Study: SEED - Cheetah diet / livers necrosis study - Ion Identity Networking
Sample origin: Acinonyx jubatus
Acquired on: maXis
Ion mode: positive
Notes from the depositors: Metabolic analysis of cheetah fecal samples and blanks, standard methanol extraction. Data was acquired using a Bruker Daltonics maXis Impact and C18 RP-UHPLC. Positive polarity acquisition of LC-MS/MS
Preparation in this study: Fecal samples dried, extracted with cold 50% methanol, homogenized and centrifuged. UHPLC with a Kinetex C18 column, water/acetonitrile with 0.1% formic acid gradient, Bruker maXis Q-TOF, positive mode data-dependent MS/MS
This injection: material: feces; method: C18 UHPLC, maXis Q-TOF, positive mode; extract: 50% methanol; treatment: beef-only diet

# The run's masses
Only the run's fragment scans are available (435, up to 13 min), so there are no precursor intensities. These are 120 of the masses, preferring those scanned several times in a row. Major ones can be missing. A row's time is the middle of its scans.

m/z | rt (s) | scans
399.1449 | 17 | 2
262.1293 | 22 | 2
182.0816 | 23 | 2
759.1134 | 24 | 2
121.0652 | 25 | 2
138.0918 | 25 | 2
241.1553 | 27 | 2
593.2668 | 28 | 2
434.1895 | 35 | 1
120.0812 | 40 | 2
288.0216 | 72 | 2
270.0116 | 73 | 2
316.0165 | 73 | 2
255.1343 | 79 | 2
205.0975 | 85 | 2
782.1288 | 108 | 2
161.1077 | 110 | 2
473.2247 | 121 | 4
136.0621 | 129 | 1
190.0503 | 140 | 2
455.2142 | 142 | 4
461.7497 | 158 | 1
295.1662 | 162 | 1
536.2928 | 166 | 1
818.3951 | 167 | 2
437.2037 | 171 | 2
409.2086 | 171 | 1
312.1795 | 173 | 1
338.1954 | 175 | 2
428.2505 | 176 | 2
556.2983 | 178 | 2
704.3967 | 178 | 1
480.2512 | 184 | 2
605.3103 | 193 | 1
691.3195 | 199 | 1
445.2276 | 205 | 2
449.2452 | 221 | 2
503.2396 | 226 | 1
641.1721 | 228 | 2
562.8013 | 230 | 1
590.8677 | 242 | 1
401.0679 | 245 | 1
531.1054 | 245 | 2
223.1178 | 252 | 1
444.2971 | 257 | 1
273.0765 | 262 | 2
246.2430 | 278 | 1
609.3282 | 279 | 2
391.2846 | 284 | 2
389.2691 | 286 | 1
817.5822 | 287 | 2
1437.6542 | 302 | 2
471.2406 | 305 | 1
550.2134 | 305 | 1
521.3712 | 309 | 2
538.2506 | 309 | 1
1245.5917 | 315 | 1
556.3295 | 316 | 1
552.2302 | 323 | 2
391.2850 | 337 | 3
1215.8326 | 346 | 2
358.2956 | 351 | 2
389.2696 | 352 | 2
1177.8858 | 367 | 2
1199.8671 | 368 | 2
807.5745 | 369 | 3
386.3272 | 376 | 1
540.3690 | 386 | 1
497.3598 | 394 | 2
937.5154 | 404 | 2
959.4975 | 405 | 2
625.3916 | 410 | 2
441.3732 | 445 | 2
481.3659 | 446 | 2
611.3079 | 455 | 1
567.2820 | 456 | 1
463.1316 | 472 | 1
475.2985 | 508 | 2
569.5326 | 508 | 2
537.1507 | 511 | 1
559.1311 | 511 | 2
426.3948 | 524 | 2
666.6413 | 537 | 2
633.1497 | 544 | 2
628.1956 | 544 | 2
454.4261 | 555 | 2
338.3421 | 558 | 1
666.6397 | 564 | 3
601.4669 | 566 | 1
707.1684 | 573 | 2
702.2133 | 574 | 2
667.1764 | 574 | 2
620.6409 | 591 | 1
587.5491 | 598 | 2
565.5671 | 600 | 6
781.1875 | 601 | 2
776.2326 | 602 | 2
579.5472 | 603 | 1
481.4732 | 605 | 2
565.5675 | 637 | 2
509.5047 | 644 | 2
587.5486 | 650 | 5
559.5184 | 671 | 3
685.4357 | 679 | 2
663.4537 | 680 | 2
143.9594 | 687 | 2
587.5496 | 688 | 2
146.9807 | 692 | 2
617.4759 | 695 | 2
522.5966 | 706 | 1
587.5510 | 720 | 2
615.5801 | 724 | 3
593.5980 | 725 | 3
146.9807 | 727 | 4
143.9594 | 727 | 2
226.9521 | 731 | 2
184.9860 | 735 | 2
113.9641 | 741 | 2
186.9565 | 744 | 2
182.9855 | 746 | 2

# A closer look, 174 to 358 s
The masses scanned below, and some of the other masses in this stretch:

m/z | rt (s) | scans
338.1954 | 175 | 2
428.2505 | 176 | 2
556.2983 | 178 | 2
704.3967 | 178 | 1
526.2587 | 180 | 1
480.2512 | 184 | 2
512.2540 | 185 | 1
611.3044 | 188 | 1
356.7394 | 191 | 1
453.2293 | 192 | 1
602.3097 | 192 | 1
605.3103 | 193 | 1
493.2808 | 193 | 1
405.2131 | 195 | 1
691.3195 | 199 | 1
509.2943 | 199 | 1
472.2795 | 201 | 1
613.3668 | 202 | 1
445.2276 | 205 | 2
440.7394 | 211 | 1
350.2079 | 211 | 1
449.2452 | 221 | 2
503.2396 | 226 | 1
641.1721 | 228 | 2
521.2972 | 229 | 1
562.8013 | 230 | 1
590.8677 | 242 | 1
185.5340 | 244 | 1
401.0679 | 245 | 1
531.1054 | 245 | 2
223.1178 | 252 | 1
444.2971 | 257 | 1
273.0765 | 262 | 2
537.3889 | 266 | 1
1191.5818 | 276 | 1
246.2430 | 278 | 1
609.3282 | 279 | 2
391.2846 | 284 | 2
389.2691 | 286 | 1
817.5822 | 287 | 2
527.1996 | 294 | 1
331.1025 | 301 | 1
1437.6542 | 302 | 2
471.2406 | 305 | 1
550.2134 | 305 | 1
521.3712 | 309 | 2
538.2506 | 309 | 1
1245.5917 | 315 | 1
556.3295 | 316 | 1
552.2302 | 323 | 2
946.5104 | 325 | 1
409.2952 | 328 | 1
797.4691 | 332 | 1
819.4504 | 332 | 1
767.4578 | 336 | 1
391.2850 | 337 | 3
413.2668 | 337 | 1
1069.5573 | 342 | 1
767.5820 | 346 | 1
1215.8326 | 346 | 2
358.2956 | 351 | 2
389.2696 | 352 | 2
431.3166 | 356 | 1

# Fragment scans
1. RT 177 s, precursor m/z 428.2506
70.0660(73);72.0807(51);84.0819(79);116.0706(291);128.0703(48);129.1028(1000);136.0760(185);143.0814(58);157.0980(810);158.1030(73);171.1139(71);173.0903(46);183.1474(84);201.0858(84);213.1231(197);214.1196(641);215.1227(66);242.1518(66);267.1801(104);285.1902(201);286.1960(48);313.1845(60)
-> Tentatively CC(C)C(NC(=O)CN)C(=O)NCC(=O)NC(C(=O)N1CCCC1C(=O)O)C(C)C or a related isomer (C19H33N5O6, [M+H]+). Confidence 0.58. Likely class: Polypeptides.
Fragment ions:
  70.0660 C4H8N+
  72.0807 C4H10N+
  84.0819 C5H10N+
  116.0706 C5H10NO2+
  128.0703 C6H10NO2+
  129.1028 C6H13N2O+
  136.0760 C8H10NO+
  143.0814 C6H11N2O2+
  157.0980 C7H13N2O2+
  171.1139 C8H15N2O2+
  213.1231 C10H17N2O3+
  214.1196 C9H16N3O3+
  267.1801 C12H27O6+

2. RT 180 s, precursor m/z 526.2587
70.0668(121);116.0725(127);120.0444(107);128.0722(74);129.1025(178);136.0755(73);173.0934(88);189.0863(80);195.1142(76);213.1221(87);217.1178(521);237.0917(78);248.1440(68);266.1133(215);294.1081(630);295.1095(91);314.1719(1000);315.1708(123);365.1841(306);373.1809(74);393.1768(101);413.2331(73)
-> By mass alone: 129.1025 C6H13N2O+.

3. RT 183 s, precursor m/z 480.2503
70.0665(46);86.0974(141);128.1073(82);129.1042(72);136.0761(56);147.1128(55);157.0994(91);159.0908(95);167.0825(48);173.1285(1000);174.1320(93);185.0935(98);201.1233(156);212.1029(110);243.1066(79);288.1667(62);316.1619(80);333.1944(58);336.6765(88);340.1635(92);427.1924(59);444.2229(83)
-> By mass alone: 147.1128 C6H15N2O2+, 136.0761 C8H10NO+, 128.1073 C7H14NO+, 86.0974 C5H12N+.

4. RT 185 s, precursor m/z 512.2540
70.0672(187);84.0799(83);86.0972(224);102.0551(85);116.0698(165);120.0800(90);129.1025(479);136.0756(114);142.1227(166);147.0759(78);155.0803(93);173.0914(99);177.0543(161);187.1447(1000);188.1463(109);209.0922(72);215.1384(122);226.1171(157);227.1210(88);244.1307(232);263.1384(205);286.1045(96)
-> By mass alone: 129.1025 C6H13N2O+, 102.0551 C4H8NO2+, 86.0972 C5H12N+. Often a marker: 86.0972 (leucine or isoleucine immonium); isomers are possible.

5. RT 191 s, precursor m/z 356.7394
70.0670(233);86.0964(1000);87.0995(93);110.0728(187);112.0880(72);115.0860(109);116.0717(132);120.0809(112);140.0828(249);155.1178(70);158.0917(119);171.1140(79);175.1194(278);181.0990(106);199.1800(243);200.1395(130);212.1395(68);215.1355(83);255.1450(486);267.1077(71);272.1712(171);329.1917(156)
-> By mass alone: 120.0809 C8H10N+, 116.0717 C5H10NO2+, 86.0964 C5H12N+. Often a marker: 86.0964 (leucine or isoleucine immonium); isomers are possible.

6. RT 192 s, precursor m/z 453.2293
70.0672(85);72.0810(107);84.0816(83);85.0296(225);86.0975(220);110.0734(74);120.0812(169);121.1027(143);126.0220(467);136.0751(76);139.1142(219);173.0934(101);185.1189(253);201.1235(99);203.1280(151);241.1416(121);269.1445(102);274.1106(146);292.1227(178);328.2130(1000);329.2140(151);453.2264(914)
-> Ion C19H37N2O8S+, likely [M+H]+ of C19H36N2O8S; structure open. Confidence 0.85.
Structure candidates for C19H36N2O8S [M+H]+, most likely first:
  C[N+](C)(C)CC(CC(=O)[O-])OC(=O)CCCCCCCCC(=O)NCCS(=O)(=O)O (in silico) 0.21
  not listed 0.79
Fragment ions:
  72.0810 C4H10N+
  84.0816 C5H10N+
  85.0296 C4H5O2+
  86.0975 C5H12N+
  120.0812 C8H10N+
  126.0220 C2H8NO3S+
  136.0751 C8H10NO+
  173.0934 C7H13N2O3+
  201.1235 C9H17N2O3+
  203.1280 C10H19O4+
  269.1445 C14H23NO2S+•
  274.1106 C12H20NO4S+
  292.1227 C12H22NO5S+
  328.2130 C17H30NO5+
  453.2264 precursor

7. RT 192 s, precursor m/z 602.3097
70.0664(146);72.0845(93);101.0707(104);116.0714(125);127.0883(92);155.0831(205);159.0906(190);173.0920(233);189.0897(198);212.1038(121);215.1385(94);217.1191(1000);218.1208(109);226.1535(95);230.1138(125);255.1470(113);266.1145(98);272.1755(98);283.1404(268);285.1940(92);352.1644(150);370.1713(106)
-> Tentative composition C28H48N3O9S+. This spectrum alone may not be enough to confirm it. Confidence 0.52.
Fragment ions:
  101.0707 C4H9N2O+
  116.0714 C5H10NO2+
  173.0920 C7H13N2O3+
  189.0897 C10H11N3O+•
  212.1038 C9H14N3O3+
  217.1191 C9H17N2O4+
  230.1138 C9H16N3O4+
  255.1470 C13H21NO4+•
  266.1145 C12H16N3O4+
  272.1755 C16H22N3O+
  283.1404 C11H23O8+
  352.1644 C17H24N2O6+•

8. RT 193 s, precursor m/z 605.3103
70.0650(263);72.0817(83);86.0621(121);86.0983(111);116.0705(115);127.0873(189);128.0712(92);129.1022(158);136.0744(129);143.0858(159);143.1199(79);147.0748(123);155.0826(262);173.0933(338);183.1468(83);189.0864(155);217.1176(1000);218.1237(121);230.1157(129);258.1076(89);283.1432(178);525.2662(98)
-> By mass alone: 143.0858 C11H11+, 128.0712 C6H10NO2+, 127.0873 C6H11N2O+, 116.0705 C5H10NO2+, 72.0817 C4H10N+, 70.0650 C4H8N+. Often a marker: 70.0650 (proline immonium); isomers are possible.

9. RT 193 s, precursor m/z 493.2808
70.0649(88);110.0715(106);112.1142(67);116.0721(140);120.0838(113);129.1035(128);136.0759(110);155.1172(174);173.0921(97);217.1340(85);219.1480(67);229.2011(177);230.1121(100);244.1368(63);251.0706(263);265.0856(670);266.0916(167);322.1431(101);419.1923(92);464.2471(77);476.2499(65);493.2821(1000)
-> Tentatively O=C1C2c3cc(ccc3OC2c2ccc(O)cc2)C2CC(O)=NCCCN1CCCCNCCCN2 or a related isomer (C28H36N4O4, [M+H]+). A better scan would help confirm this. Confidence 0.51.
Structure candidates for C28H36N4O4 [M+H]+, most likely first:
  O=C1C2c3cc(ccc3OC2c2ccc(O)cc2)C2CC(O)=NCCCN1CCCCNCCCN2 0.28
  O=C1CC2NCCCNCCCCN(CCCN1)C(=O)C=Cc1ccc(O)c(c1)Oc1ccc2cc1 0.10
  O=C1CC2NCCCNCCCCN(CCCN1)C(=O)C1c3c(cccc32)OC1c1ccc(O)cc1 0.09
  O=C1CC2NCCCCNCCCN(CCCN1)C(=O)C1c3cc2ccc3OC1c1ccc(O)cc1 0.05
  not listed 0.48
Fragment ions:
  70.0649 C4H8N+
  110.0715 C5H8N3+
  129.1035 C6H13N2O+
  136.0759 C8H10NO+
  173.0921 C7H13N2O3+
  217.1340 C13H17N2O+
  251.0706 C16H11O3+
  322.1431 C18H18N4O2+•
  493.2821 precursor

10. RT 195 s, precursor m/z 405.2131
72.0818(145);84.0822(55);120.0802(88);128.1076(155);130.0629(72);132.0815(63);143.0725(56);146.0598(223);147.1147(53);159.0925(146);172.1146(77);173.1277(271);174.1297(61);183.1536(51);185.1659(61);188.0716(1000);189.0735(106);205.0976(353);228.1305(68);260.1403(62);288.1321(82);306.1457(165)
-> [M+H]+ of C20H28N4O5; probably CC(C)C(N)C(=O)NC(C(=O)NC(Cc1c[nH]c2ccccc12)C(=O)O)C(C)O or a near isomer. Confidence 0.71. Likely class: Polypeptides.
Fragment ions:
  72.0818 C4H10N+
  120.0802 C8H10N+
  128.1076 C7H14NO+
  132.0815 C9H10N+
  146.0598 C9H8NO+
  159.0925 C10H11N2+
  185.1659 C10H21N2O+
  188.0716 C11H10NO2+
  205.0976 C11H13N2O2+
  260.1403 C14H18N3O2+
  306.1457 C15H20N3O4+ (loss of C5H9NO)

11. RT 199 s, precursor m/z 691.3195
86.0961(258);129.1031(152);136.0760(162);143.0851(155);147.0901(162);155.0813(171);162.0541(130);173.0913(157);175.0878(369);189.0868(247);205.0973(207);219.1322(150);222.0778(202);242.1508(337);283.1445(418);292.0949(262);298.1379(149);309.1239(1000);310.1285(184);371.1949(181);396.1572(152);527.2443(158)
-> Tentative composition C33H47N4O12+. A better scan would help confirm this. Confidence 0.69.
Fragment ions:
  86.0961 C5H12N+
  129.1031 C6H13N2O+
  136.0760 C8H10NO+
  143.0851 C11H11+
  155.0813 C7H11N2O2+
  162.0541 C7H6N4O+•
  175.0878 C10H11N2O+
  189.0868 C7H13N2O4+
  205.0973 C11H13N2O2+
  222.0778 C11H12NO4+
  242.1508 C11H20N3O3+
  283.1445 C17H19N2O2+
  309.1239 C18H17N2O3+
  396.1572 C21H22N3O5+
  527.2443 C31H33N3O5+•

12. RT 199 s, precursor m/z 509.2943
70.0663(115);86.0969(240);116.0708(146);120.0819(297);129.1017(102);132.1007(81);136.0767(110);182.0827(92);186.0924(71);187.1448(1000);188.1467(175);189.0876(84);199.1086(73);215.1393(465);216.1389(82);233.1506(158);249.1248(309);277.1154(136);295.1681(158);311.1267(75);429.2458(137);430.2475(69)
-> Ion C25H41N4O7+, likely [M+H]+ of C25H40N4O7; structure open. Confidence 0.85.
Fragment ions:
  70.0663 C4H8N+
  86.0969 C5H12N+
  116.0708 C5H10NO2+
  120.0819 C8H10N+
  129.1017 C6H13N2O+
  136.0767 C8H10NO+
  182.0827 C9H12NO3+
  186.0924 C12H12NO+
  187.1448 C9H19N2O2+
  189.0876 C7H13N2O4+
  199.1086 C9H15N2O3+
  215.1393 C10H19N2O3+
  216.1389 C14H18NO+
  233.1506 C10H21N2O4+
  249.1248 C13H17N2O3+
  277.1154 C9H17N4O6+

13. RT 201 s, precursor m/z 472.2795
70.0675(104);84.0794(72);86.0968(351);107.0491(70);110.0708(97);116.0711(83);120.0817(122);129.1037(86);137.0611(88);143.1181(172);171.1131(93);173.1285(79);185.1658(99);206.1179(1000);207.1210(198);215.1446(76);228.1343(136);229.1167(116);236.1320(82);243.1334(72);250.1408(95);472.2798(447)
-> Ion C26H38N3O5+, likely [M+H]+ of C26H37N3O5; structure open. A better scan would help confirm this. Confidence 0.74.
Structure candidates for C26H37N3O5 [M+H]+, most likely first:
  COc1cc(CCC(=O)NCCCCNCCCNC(=O)CCc2ccc(O)cc2)ccc1O (in silico) 0.13
  not listed 0.87
Fragment ions:
  86.0968 C5H12N+
  107.0491 C7H7O+
  110.0708 C5H8N3+
  116.0711 C5H10NO2+
  120.0817 C8H10N+
  137.0611 C8H9O2+
  143.1181 C7H15N2O+
  171.1131 C8H15N2O2+
  173.1285 C8H17N2O2+
  185.1658 C10H21N2O+
  206.1179 C12H16NO2+
  215.1446 C15H19O+
  228.1343 C10H18N3O3+
  250.1408 C9H20N3O5+
  472.2798 precursor

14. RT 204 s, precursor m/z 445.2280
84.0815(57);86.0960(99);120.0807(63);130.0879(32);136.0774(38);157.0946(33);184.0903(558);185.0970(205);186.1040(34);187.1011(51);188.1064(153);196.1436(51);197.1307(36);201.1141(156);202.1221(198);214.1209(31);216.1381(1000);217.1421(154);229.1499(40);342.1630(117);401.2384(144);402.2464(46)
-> Mass differences fit CO2 to 401.2384. By mass alone: 120.0807 C8H10N+, 86.0960 C5H12N+, 84.0815 C5H10N+.

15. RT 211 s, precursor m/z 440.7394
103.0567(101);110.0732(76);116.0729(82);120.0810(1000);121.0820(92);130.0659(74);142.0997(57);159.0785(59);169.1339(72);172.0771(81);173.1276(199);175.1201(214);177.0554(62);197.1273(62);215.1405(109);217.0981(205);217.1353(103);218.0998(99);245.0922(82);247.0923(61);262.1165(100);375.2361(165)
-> By mass alone: 169.1339 C9H17N2O+, 130.0659 C9H8N+, 120.0810 C8H10N+. Often a marker: 120.0810 (phenylalanine immonium); isomers are possible.

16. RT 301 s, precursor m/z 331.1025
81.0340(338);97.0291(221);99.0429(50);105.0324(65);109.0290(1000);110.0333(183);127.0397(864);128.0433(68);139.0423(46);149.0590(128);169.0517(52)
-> Composition C14H19O9+; not identified further. Confidence 1.00. Likely class: Carboxylic acids and derivatives.
Structure candidates for C14H20O10 [M+H-H2O]+, most likely first:
  CC(=O)OCC1OC(O)C(OC(C)=O)C(OC(C)=O)C1OC(C)=O 0.18
  not listed 0.82
Fragment ions:
  81.0340 C5H5O+
  97.0291 C5H5O2+
  109.0290 C6H5O2+
  127.0397 C6H7O3+

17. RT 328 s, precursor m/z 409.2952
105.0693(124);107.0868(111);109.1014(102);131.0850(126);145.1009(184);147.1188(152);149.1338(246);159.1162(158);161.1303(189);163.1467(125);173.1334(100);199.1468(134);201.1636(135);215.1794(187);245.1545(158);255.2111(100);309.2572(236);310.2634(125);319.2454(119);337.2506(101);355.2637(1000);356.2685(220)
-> Composition C24H41O5+; not identified further. Confidence 1.00. Likely class: Steroids and steroid derivatives.
Structure candidates for C24H40O5 [M+H]+, most likely first:
  Muricholic acid, CC(CCC(=O)O)C1CCC2C3C(O)C(O)C4CC(O)CCC4(C)C3CCC12C 0.11
  cholic acid, CC(CCC(=O)O)C1CCC2C3C(O)CC4CC(O)CCC4(C)C3CC(O)C12C 0.07
  1,3,12-Trihydroxycholan-24-oic acid, CC(CCC(=O)O)C1CCC2C3CCC4CC(O)CC(O)C4(C)C3CC(O)C12C 0.06
  6a,12a-Dihydroxylithocholic acid, CC(CCC(=O)O)C1CCC2C3CC(O)C4CC(O)CCC4(C)C3CC(O)C12C 0.03
  not listed 0.73
Fragment ions:
  105.0693 C8H9+
  107.0868 C8H11+
  109.1014 C8H13+
  131.0850 C10H11+
  145.1009 C11H13+
  149.1338 C11H17+
  173.1334 C13H17+
  201.1636 C15H21+
  215.1794 C16H23+
  309.2572 C23H33+
  355.2637 C24H35O2+ (loss of 3 H2O)

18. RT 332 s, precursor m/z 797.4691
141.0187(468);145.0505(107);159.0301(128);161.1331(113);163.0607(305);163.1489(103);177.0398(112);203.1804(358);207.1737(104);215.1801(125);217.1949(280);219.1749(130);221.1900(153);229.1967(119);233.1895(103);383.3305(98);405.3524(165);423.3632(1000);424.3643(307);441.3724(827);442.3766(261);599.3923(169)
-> Tentatively Soyasaponin III, CC1(C)CC(O)C2(C)CCC3(C)C(=CCC4C5(C)CCC(OC6OC(C(=O)O)C(O)C(O)C6OC6OC(CO)C(O)C(O)C6O)C(C)(CO)C5CCC43C)C2C1 or a related isomer (C42H68O14, [M+H]+). Confidence 0.69. Likely class: Prenol lipids.
Fragment ions:
  141.0187 C6H5O4+
  145.0505 C6H9O4+
  159.0301 C6H7O5+
  161.1331 C12H17+
  163.0607 C6H11O5+
  163.1489 C12H19+
  177.0398 C6H9O6+
  203.1804 C15H23+
  215.1801 C16H23+
  217.1949 C16H25+
  219.1749 C15H23O+
  221.1900 C15H25O+
  229.1967 C17H25+
  383.3305 C27H43O+
  405.3524 C30H45+
  423.3632 C30H47O+
  441.3724 C30H49O2+

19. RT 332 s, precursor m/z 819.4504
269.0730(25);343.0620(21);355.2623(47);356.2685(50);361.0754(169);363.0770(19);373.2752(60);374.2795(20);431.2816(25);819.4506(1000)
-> Comes out with scan 18, and the two masses fit one molecule, C42H68O14, as [M+H]+ there and [M+Na]+ here. Tentatively Soyasaponin III, CC1(C)CC(O)C2(C)CCC3(C)C(=CCC4C5(C)CCC(OC6OC(C(=O)O)C(O)C(O)C6OC6OC(CO)C(O)C(O)C6O)C(C)(CO)C5CCC43C)C2C1 or a related isomer (C42H68O14, [M+Na]+). Confidence 0.53.
Fragment ions:
  343.0620 C21H11O5+
  355.2623 C22H36NaO2+
  356.2685 C22H37NaO2+•
  361.0754 C12H18NaO11+
  373.2752 C24H37O3+
  431.2816 C26H39O5+
  819.4506 precursor

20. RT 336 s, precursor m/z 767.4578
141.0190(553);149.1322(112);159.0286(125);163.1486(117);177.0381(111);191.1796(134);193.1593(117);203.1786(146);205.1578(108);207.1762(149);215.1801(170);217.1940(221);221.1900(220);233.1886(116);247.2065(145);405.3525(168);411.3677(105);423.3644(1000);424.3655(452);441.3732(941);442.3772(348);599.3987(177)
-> [M+H]+ of C41H66O13; probably Soyasaponin IV, CC1(C)CC(O)C2(C)CCC3(C)C(=CCC4C5(C)CCC(OC6OC(C(=O)O)C(O)C(O)C6OC6OCC(O)C(O)C6O)C(C)(CO)C5CCC43C)C2C1 or a near isomer. Confidence 0.84.
Structure candidates for C41H66O13 [M+H]+, most likely first:
  Soyasaponin IV, CC1(C)CC(O)C2(C)CCC3(C)C(=CCC4C5(C)CCC(OC6OC(C(=O)O)C(O)C(O)C6OC6OCC(O)C(O)C6O)C(C)(CO)C5CCC43C)C2C1 0.31
  CC1(C)CC(O)C2(C)CCC3(C)C(=CCC4C5(C)CCC(OC6OC(C(=O)O)C(O)C(O)C6OC6OC(CO)C(O)C6O)C(C)(CO)C5CCC43C)C2C1 0.05
  not listed 0.64
Fragment ions:
  141.0190 C6H5O4+
  149.1322 C11H17+
  159.0286 C6H7O5+
  163.1486 C12H19+
  191.1796 C14H23+
  193.1593 C13H21O+
  215.1801 C16H23+
  221.1900 C15H25O+
  247.2065 C17H27O+
  405.3525 C30H45+
  423.3644 C30H47O+
  441.3732 C30H49O2+
  599.3987 C36H55O7+

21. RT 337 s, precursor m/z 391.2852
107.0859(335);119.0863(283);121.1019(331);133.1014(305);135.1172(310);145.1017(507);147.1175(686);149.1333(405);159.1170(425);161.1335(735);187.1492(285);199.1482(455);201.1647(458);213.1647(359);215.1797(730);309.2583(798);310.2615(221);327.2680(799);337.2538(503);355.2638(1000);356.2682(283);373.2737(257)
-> [M+H]+, C24H38O4, CC(CCC(=O)O)C1CCC2C3CCC4CC(O)CCC4(C)C3CC(=O)C12C, 12-Ketolithocholic acid [level 2]. Belongs to Lipids and lipid-like molecules / Steroids and steroid derivatives.
Fragment ions:
  107.0859 C8H11+
  119.0863 C9H11+
  121.1019 C9H13+
  133.1014 C10H13+
  135.1172 C10H15+
  145.1017 C11H13+
  147.1175 C11H15+
  149.1333 C11H17+
  159.1170 C12H15+
  161.1335 C12H17+
  187.1492 C14H19+
  199.1482 C15H19+
  201.1647 C15H21+
  213.1647 C16H21+
  215.1797 C16H23+
  309.2583 C23H33+
  327.2680 C23H35O+ (loss of CH2O2 + H2O)
  337.2538 C24H33O+ (loss of 3 H2O)
  355.2638 C24H35O2+ (loss of 2 H2O)
  373.2737 C24H37O3+ (loss of H2O)

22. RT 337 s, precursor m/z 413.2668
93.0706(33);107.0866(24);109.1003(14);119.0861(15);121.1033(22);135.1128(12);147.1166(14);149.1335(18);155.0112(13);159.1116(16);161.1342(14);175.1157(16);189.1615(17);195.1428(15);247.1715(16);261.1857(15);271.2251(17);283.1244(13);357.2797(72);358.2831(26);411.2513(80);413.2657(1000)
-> Elutes with scan 21, and the two masses fit one molecule, C24H38O4, as [M+H]+ there and [M+Na]+ here. That would make the ion C24H38NaO4+.

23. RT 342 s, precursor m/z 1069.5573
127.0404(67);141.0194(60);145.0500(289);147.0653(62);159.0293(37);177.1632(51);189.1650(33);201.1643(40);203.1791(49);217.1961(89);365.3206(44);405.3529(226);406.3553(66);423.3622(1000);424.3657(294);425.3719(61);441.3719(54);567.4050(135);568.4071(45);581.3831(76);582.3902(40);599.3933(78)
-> [M+H]+ of C54H84O21; probably Soyasaponin bg, CC1=C(O)C(=O)CC(OC2CC(C)(C)CC3C4=CCC5C6(C)CCC(OC7OC(C(=O)O)C(O)C(O)C7OC7OC(CO)C(O)C(O)C7OC7OC(C)C(O)C(O)C7O)C(C)(CO)C6CCC5(C)C4(C)CCC23C)O1 or a near isomer. Confidence 0.72.
Fragment ions:
  141.0194 C6H5O4+
  145.0500 C6H9O4+
  147.0653 C6H11O4+
  201.1643 C15H21+
  203.1791 C15H23+
  217.1961 C16H25+
  365.3206 C27H41+
  405.3529 C30H45+
  423.3622 C30H47O+
  441.3719 C30H49O2+
  599.3933 C36H55O7+

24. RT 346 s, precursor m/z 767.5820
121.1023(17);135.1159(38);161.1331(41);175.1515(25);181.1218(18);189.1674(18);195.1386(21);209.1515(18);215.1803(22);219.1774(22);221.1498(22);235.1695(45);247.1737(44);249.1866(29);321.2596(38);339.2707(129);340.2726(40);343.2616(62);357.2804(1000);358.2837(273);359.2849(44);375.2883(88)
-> Composition C48H79O7+; not identified further. Another ion of the same compound would help confirm this. Confidence 0.96.
Fragment ions:
  161.1331 C12H17+
  235.1695 C15H23O2+
  339.2707 C24H35O+
  357.2804 C24H37O2+

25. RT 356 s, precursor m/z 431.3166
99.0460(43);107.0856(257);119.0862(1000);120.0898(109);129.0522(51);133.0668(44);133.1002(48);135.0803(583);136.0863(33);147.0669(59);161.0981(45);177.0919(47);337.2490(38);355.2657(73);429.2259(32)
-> Ion C27H43O4+, likely [M+H]+ of C27H42O4; structure open. Confidence 0.82.
Fragment ions:
  107.0856 C8H11+
  119.0862 C9H11+
  135.0803 C9H11O+
  177.0919 C11H13O2+
  355.2657 C24H35O2+ (loss of C3H8O2)

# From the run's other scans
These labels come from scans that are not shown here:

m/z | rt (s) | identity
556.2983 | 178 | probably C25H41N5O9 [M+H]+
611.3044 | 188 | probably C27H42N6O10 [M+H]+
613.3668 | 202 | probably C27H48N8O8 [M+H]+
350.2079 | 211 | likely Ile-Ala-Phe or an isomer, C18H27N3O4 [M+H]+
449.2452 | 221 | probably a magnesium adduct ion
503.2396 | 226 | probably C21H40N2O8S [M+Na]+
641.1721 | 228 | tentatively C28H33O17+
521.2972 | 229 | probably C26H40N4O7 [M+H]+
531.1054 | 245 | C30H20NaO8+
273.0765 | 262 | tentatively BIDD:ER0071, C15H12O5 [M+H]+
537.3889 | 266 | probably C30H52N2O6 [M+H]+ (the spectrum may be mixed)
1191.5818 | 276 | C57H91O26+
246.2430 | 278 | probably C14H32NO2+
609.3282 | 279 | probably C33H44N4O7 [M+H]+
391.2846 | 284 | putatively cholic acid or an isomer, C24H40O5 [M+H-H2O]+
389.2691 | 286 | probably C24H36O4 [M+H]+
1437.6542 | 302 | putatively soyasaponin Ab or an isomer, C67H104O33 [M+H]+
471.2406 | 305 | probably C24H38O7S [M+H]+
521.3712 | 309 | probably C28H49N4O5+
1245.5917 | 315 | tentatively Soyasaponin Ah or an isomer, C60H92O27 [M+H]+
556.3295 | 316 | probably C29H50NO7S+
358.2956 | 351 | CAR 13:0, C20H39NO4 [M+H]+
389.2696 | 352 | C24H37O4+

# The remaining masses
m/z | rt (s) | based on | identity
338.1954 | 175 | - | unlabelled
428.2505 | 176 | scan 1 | tentatively CC(C)C(NC(=O)CN)C(=O)NCC(=O)NC(C(=O)N1CCCC1C(=O)O)C(C)C or an isomer, C19H33N5O6 [M+H]+
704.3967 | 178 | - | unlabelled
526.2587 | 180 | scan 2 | unlabelled
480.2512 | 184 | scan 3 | unlabelled
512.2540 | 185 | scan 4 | unlabelled
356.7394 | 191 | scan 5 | unlabelled
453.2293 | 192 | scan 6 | probably C19H36N2O8S [M+H]+
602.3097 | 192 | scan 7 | tentatively C28H48N3O9S+
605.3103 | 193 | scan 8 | unlabelled
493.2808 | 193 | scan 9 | tentatively O=C1C2c3cc(ccc3OC2c2ccc(O)cc2)C2CC(O)=NCCCN1CCCCNCCCN2 or an isomer, C28H36N4O4 [M+H]+
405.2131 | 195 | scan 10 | likely CC(C)C(N)C(=O)NC(C(=O)NC(Cc1c[nH]c2ccccc12)C(=O)O)C(C)O or an isomer, C20H28N4O5 [M+H]+
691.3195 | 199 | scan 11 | tentatively C33H47N4O12+
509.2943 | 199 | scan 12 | probably C25H40N4O7 [M+H]+
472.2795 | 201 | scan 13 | probably C26H37N3O5 [M+H]+
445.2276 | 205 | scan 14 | unlabelled
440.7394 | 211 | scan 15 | unlabelled
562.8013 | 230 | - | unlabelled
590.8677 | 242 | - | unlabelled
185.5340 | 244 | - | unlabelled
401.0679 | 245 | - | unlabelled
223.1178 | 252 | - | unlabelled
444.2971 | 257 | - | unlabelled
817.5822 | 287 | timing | probably [2M+H]+ of the molecule that gives 391.2846 (putatively cholic acid or an isomer)
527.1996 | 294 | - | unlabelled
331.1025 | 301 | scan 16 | C14H19O9+
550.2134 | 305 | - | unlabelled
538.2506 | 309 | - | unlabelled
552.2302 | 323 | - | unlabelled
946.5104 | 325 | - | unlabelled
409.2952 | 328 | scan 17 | C24H41O5+
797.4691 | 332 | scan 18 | tentatively Soyasaponin III or an isomer, C42H68O14 [M+H]+
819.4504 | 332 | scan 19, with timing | probably [M+Na]+ of the molecule that gives 797.4691 (tentatively Soyasaponin III or an isomer)
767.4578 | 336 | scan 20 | likely Soyasaponin IV or an isomer, C41H66O13 [M+H]+
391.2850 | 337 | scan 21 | putatively 12-Ketolithocholic acid, C24H38O4 [M+H]+
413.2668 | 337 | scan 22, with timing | probably [M+Na]+ of the molecule that gives 391.2850 (putatively 12-Ketolithocholic acid)
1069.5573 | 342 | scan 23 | likely Soyasaponin bg or an isomer, C54H84O21 [M+H]+
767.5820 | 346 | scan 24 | probably C48H79O7+
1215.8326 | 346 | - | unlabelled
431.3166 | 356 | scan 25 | probably C27H42O4 [M+H]+

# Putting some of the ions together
- At 284 s, 2 masses probably come from one molecule, putatively cholic acid or an isomer (C24H40O5): 391.2846 [M+H-H2O]+ and 817.5822 [2M+H]+.
- At 332 s, 2 masses probably come from one molecule, tentatively Soyasaponin III or an isomer (C42H68O14): 797.4691 [M+H]+ and 819.4504 [M+Na]+.
- At 337 s, 2 masses probably come from one molecule, putatively 12-Ketolithocholic acid (C24H38O4): 391.2850 [M+H]+ and 413.2668 [M+Na]+.